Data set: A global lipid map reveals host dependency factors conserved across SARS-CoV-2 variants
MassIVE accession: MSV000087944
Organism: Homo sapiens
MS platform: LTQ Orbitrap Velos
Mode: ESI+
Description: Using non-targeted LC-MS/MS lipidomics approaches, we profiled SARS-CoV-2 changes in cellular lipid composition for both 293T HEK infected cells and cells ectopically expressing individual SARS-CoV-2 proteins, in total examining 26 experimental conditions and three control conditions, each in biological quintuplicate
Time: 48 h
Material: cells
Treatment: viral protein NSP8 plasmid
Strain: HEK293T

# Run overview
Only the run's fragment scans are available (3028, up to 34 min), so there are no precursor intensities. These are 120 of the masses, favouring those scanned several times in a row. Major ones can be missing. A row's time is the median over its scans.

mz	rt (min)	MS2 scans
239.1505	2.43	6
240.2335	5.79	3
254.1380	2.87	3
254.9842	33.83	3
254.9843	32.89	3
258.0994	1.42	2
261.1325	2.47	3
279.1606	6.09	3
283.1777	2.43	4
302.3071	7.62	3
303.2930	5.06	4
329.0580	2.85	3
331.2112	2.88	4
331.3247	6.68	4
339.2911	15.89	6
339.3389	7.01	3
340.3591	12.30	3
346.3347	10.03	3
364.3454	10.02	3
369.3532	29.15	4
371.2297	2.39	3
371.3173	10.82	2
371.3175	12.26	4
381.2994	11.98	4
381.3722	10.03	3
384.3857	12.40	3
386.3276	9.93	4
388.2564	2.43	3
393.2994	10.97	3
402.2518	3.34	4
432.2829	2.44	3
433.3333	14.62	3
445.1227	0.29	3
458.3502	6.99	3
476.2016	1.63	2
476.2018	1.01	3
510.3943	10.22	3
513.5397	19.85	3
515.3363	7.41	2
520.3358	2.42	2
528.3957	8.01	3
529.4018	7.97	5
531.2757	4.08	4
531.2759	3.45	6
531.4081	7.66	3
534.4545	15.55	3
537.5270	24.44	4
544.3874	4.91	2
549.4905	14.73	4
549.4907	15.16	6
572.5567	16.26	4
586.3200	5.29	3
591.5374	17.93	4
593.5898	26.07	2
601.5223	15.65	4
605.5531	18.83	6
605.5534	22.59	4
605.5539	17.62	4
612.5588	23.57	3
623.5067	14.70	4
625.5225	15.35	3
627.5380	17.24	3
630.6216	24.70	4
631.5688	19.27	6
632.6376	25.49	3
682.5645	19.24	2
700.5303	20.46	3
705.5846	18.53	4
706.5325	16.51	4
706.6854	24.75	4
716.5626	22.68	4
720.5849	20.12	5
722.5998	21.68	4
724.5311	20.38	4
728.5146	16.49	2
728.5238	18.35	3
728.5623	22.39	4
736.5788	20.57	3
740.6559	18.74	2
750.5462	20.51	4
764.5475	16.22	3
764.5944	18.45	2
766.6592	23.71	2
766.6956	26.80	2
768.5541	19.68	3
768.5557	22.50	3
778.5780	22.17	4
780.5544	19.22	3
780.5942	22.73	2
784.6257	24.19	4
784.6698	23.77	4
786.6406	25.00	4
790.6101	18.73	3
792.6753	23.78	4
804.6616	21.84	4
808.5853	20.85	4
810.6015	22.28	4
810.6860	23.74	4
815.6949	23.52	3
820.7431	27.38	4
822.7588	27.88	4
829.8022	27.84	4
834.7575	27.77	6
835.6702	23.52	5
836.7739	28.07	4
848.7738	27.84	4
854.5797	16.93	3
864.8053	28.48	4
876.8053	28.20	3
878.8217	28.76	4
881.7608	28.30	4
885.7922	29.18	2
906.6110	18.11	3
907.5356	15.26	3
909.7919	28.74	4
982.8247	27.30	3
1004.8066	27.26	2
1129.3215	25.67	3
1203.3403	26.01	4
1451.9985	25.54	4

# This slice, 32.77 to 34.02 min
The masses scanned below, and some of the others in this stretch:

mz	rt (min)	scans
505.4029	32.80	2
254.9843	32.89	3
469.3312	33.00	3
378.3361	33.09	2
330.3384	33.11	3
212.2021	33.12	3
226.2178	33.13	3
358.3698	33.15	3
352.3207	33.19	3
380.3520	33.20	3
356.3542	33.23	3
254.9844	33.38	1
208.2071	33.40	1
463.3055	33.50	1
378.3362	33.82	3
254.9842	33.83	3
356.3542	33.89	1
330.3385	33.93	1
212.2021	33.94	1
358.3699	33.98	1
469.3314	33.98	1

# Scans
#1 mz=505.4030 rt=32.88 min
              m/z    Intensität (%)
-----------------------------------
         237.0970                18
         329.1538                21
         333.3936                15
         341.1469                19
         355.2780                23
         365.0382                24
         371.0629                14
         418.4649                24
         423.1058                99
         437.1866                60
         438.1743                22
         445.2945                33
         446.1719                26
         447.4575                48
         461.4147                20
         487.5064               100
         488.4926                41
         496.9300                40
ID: Best ion formula, uncertain: C30H53N2O4+. This scan alone may not settle the call. Some main peaks are unassigned, so the spectrum may be mixed.

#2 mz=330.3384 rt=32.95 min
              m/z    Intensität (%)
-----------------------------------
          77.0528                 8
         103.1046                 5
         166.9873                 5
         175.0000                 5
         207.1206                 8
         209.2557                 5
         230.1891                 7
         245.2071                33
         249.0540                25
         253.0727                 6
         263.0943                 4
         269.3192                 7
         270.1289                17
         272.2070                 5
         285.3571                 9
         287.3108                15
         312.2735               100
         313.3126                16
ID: Best ion formula, uncertain: C20H44NO2+. Some main peaks are unassigned, so the spectrum may be mixed.

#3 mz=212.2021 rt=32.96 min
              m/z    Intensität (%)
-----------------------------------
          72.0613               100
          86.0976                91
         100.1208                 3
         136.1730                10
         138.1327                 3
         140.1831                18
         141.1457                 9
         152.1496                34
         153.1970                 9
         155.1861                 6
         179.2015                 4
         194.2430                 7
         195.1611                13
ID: Best ion formula, uncertain: C13H26NO+. Some main peaks are unassigned, so the spectrum may be mixed.

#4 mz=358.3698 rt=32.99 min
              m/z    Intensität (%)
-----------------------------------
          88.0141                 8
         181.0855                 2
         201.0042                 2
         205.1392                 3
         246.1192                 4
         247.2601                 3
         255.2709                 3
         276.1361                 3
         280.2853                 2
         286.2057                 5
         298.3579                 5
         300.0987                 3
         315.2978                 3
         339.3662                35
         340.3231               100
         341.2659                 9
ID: Composition C22H48NO2+; not identified further. This scan alone may not settle the call.

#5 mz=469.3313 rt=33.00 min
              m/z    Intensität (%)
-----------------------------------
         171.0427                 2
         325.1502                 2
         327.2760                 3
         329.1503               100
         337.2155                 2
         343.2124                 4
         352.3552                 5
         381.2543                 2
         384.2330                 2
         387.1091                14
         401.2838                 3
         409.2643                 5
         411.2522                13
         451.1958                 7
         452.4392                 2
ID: Best ion formula, uncertain: C28H46NaO4+. This scan alone may not settle the call. Some main peaks are unassigned, so the spectrum may be mixed.

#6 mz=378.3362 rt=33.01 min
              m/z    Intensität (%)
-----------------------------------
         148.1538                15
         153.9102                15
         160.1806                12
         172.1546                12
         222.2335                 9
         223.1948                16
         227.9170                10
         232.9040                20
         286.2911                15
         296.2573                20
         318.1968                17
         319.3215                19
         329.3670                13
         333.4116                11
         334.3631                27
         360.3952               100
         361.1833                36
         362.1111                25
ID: Composition C22H45NNaO2+; not identified further. Another ion of the same compound would help confirm this. Some main peaks are unassigned, so the spectrum may be mixed.

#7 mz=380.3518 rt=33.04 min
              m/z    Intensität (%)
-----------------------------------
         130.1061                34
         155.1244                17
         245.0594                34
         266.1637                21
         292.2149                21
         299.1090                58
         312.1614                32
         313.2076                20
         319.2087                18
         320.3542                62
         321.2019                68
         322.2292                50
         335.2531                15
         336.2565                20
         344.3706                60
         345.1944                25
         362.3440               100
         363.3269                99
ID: Best ion formula, uncertain: C22H47NNaO2+. Another ion of the same compound would help confirm this.

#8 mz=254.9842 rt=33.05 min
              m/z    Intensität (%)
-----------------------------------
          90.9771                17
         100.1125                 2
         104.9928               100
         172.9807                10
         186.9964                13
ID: Likely salt cluster ion: C5H7O6Na4+.

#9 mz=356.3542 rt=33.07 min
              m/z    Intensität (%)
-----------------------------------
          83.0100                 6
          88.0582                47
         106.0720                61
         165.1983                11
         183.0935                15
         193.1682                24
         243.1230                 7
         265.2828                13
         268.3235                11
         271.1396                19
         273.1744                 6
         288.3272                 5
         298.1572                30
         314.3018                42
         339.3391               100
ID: Composition C22H46NO2+; not identified further. Some main peaks are unassigned, so the spectrum may be mixed.

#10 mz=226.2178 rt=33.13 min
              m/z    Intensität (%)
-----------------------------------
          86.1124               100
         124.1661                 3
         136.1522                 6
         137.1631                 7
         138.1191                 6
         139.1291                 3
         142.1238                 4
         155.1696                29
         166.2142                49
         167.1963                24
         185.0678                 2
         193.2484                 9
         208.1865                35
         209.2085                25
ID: Best ion formula, uncertain: C14H28NO+. This scan alone may not settle the call. Some main peaks are unassigned, so the spectrum may be mixed.

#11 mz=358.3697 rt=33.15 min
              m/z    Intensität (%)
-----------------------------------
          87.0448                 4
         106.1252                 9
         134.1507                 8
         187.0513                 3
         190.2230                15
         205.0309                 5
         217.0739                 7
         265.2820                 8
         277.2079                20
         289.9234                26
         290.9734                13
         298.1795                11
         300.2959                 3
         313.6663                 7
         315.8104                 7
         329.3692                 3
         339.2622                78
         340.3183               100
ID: Best ion formula, uncertain: C22H48NO2+. Some main peaks are unassigned, so the spectrum may be mixed.

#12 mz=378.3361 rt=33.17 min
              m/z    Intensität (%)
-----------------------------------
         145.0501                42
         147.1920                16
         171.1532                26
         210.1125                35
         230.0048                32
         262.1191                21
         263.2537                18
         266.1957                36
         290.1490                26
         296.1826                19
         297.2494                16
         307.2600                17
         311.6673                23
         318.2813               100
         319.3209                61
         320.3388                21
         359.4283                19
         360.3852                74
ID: Best ion formula, uncertain: C22H45NNaO2+. Another ion of the same compound would help confirm this. Some main peaks are unassigned, so the spectrum may be mixed.

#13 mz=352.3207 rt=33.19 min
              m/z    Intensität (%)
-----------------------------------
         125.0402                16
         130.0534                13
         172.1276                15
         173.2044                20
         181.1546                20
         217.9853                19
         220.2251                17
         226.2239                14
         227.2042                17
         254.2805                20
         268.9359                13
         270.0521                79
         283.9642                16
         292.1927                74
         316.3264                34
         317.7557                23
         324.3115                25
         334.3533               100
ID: Composition C20H43NNaO2+; not identified further. Another ion of the same compound would help confirm this. Some main peaks are unassigned, so the spectrum may be mixed.

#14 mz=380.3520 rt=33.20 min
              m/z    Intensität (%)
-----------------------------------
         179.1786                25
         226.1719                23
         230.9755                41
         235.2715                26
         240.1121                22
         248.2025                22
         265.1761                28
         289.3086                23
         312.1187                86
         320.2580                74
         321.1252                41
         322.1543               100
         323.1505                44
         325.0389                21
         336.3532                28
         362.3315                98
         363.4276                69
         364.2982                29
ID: Best ion formula, uncertain: C22H47NNaO2+. Another ion of the same compound would help confirm this. Some main peaks are unassigned, so the spectrum may be mixed.

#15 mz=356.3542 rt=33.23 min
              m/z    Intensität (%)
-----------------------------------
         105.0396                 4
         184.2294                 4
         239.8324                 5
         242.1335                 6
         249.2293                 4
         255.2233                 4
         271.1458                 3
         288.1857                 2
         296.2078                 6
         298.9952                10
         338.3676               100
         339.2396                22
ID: Composition C22H46NO2+; not identified further. Some main peaks are unassigned, so the spectrum may be mixed.

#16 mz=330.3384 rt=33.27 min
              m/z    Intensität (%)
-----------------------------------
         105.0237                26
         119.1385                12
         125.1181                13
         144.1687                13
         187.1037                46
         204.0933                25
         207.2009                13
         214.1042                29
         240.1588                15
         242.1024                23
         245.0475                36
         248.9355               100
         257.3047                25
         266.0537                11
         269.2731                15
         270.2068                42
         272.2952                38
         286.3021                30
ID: Composition C20H44NO2+; not identified further. Some main peaks are unassigned, so the spectrum may be mixed.

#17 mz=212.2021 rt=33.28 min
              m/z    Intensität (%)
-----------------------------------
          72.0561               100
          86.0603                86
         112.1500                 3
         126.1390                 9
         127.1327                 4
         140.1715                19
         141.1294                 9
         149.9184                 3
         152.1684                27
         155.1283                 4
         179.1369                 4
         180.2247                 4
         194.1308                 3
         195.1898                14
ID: Best ion formula, uncertain: C13H26NO+. This scan alone may not settle the call.

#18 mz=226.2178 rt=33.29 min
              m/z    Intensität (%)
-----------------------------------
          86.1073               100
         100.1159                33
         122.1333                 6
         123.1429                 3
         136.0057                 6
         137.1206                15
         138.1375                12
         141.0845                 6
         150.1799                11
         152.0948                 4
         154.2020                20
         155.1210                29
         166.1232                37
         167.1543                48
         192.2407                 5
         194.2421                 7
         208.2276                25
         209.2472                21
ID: Best ion formula, uncertain: C14H28NO+. This scan alone may not settle the call. Some main peaks are unassigned, so the spectrum may be mixed.

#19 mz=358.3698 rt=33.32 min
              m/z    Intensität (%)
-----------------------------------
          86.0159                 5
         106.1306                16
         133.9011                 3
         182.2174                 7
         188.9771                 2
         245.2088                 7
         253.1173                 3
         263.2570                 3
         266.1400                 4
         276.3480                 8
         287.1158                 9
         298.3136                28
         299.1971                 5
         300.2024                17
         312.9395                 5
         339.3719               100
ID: Composition C22H48NO2+; not identified further.

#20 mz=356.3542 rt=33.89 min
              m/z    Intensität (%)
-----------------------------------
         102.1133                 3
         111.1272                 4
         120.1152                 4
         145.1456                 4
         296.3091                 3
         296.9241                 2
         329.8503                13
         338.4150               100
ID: Best ion formula, uncertain: C22H46NO2+. Some main peaks are unassigned, so the spectrum may be mixed.

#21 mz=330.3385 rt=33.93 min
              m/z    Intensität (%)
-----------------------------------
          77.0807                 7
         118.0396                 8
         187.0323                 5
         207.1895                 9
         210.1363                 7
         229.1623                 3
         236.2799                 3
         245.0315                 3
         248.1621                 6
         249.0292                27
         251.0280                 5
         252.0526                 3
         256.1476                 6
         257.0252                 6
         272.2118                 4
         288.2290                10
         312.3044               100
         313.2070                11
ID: Composition C20H44NO2+; not identified further.

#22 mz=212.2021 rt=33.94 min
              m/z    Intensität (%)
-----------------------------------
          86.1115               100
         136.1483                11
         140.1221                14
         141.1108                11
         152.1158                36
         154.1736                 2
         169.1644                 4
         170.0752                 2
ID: Best ion formula, uncertain: C13H26NO+. Some main peaks are unassigned, so the spectrum may be mixed.

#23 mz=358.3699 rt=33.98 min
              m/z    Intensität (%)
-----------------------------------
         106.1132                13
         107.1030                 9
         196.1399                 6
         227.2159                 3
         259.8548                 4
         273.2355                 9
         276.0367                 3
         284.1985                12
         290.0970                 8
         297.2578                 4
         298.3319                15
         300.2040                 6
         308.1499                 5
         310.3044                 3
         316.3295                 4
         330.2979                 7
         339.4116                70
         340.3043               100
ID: Best ion formula, uncertain: C22H48NO2+. This scan alone may not settle the call.

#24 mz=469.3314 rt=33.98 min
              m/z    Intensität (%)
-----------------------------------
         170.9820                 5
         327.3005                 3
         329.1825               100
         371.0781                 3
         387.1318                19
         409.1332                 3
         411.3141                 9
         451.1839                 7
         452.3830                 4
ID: Best ion formula, uncertain: C28H46NaO4+. This scan alone may not settle the call. Some main peaks are unassigned, so the spectrum may be mixed.

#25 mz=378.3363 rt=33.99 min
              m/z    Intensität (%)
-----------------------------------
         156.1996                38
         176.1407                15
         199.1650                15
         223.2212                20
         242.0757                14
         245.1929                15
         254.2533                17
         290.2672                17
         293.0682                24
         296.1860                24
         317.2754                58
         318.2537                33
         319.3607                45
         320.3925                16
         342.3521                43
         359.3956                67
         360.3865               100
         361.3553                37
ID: Best ion formula, uncertain: C22H45NNaO2+. Another ion of the same compound would help confirm this. Some main peaks are unassigned, so the spectrum may be mixed.

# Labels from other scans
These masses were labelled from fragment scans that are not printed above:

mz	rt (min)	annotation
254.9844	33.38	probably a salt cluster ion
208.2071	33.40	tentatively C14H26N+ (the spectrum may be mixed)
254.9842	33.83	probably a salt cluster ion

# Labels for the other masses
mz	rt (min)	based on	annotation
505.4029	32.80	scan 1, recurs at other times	tentatively C30H53N2O4+ (the spectrum may be mixed) (perhaps background, or a peak's tail)
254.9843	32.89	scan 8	probably a salt cluster ion
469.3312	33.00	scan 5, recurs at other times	tentatively C28H46NaO4+ (the spectrum may be mixed) (perhaps background, or a peak's tail)
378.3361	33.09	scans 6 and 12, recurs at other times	probably C22H45NNaO2+ (the spectrum may be mixed) (perhaps background, or a peak's tail)
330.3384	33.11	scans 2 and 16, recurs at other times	tentatively C20H44NO2+ (the spectrum may be mixed) (perhaps background, or a peak's tail)
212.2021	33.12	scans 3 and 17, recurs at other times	tentatively C13H26NO+ (the spectrum may be mixed) (perhaps background, or a peak's tail)
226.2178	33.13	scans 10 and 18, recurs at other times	tentatively C14H28NO+ (the spectrum may be mixed) (perhaps background, or a peak's tail)
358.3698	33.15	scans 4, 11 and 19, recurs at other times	probably C22H48NO2+ (perhaps background, or a peak's tail)
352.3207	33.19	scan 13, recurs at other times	probably C20H43NNaO2+ (the spectrum may be mixed) (perhaps background, or a peak's tail)
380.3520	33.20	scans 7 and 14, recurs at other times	tentatively C22H47NNaO2+ (perhaps background, or a peak's tail)
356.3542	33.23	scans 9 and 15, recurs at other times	probably C22H46NO2+ (the spectrum may be mixed) (perhaps background, or a peak's tail)
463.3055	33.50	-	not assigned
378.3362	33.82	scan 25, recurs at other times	tentatively C22H45NNaO2+ (the spectrum may be mixed) (perhaps background, or a peak's tail)
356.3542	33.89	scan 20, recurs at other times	tentatively C22H46NO2+ (the spectrum may be mixed) (perhaps background, or a peak's tail)
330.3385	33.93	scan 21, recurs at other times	C20H44NO2+ (perhaps background, or a peak's tail)
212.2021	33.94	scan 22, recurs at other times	tentatively C13H26NO+ (the spectrum may be mixed) (perhaps background, or a peak's tail)
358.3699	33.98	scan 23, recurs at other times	tentatively C22H48NO2+ (perhaps background, or a peak's tail)
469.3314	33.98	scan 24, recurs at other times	tentatively C28H46NaO4+ (the spectrum may be mixed) (perhaps background, or a peak's tail)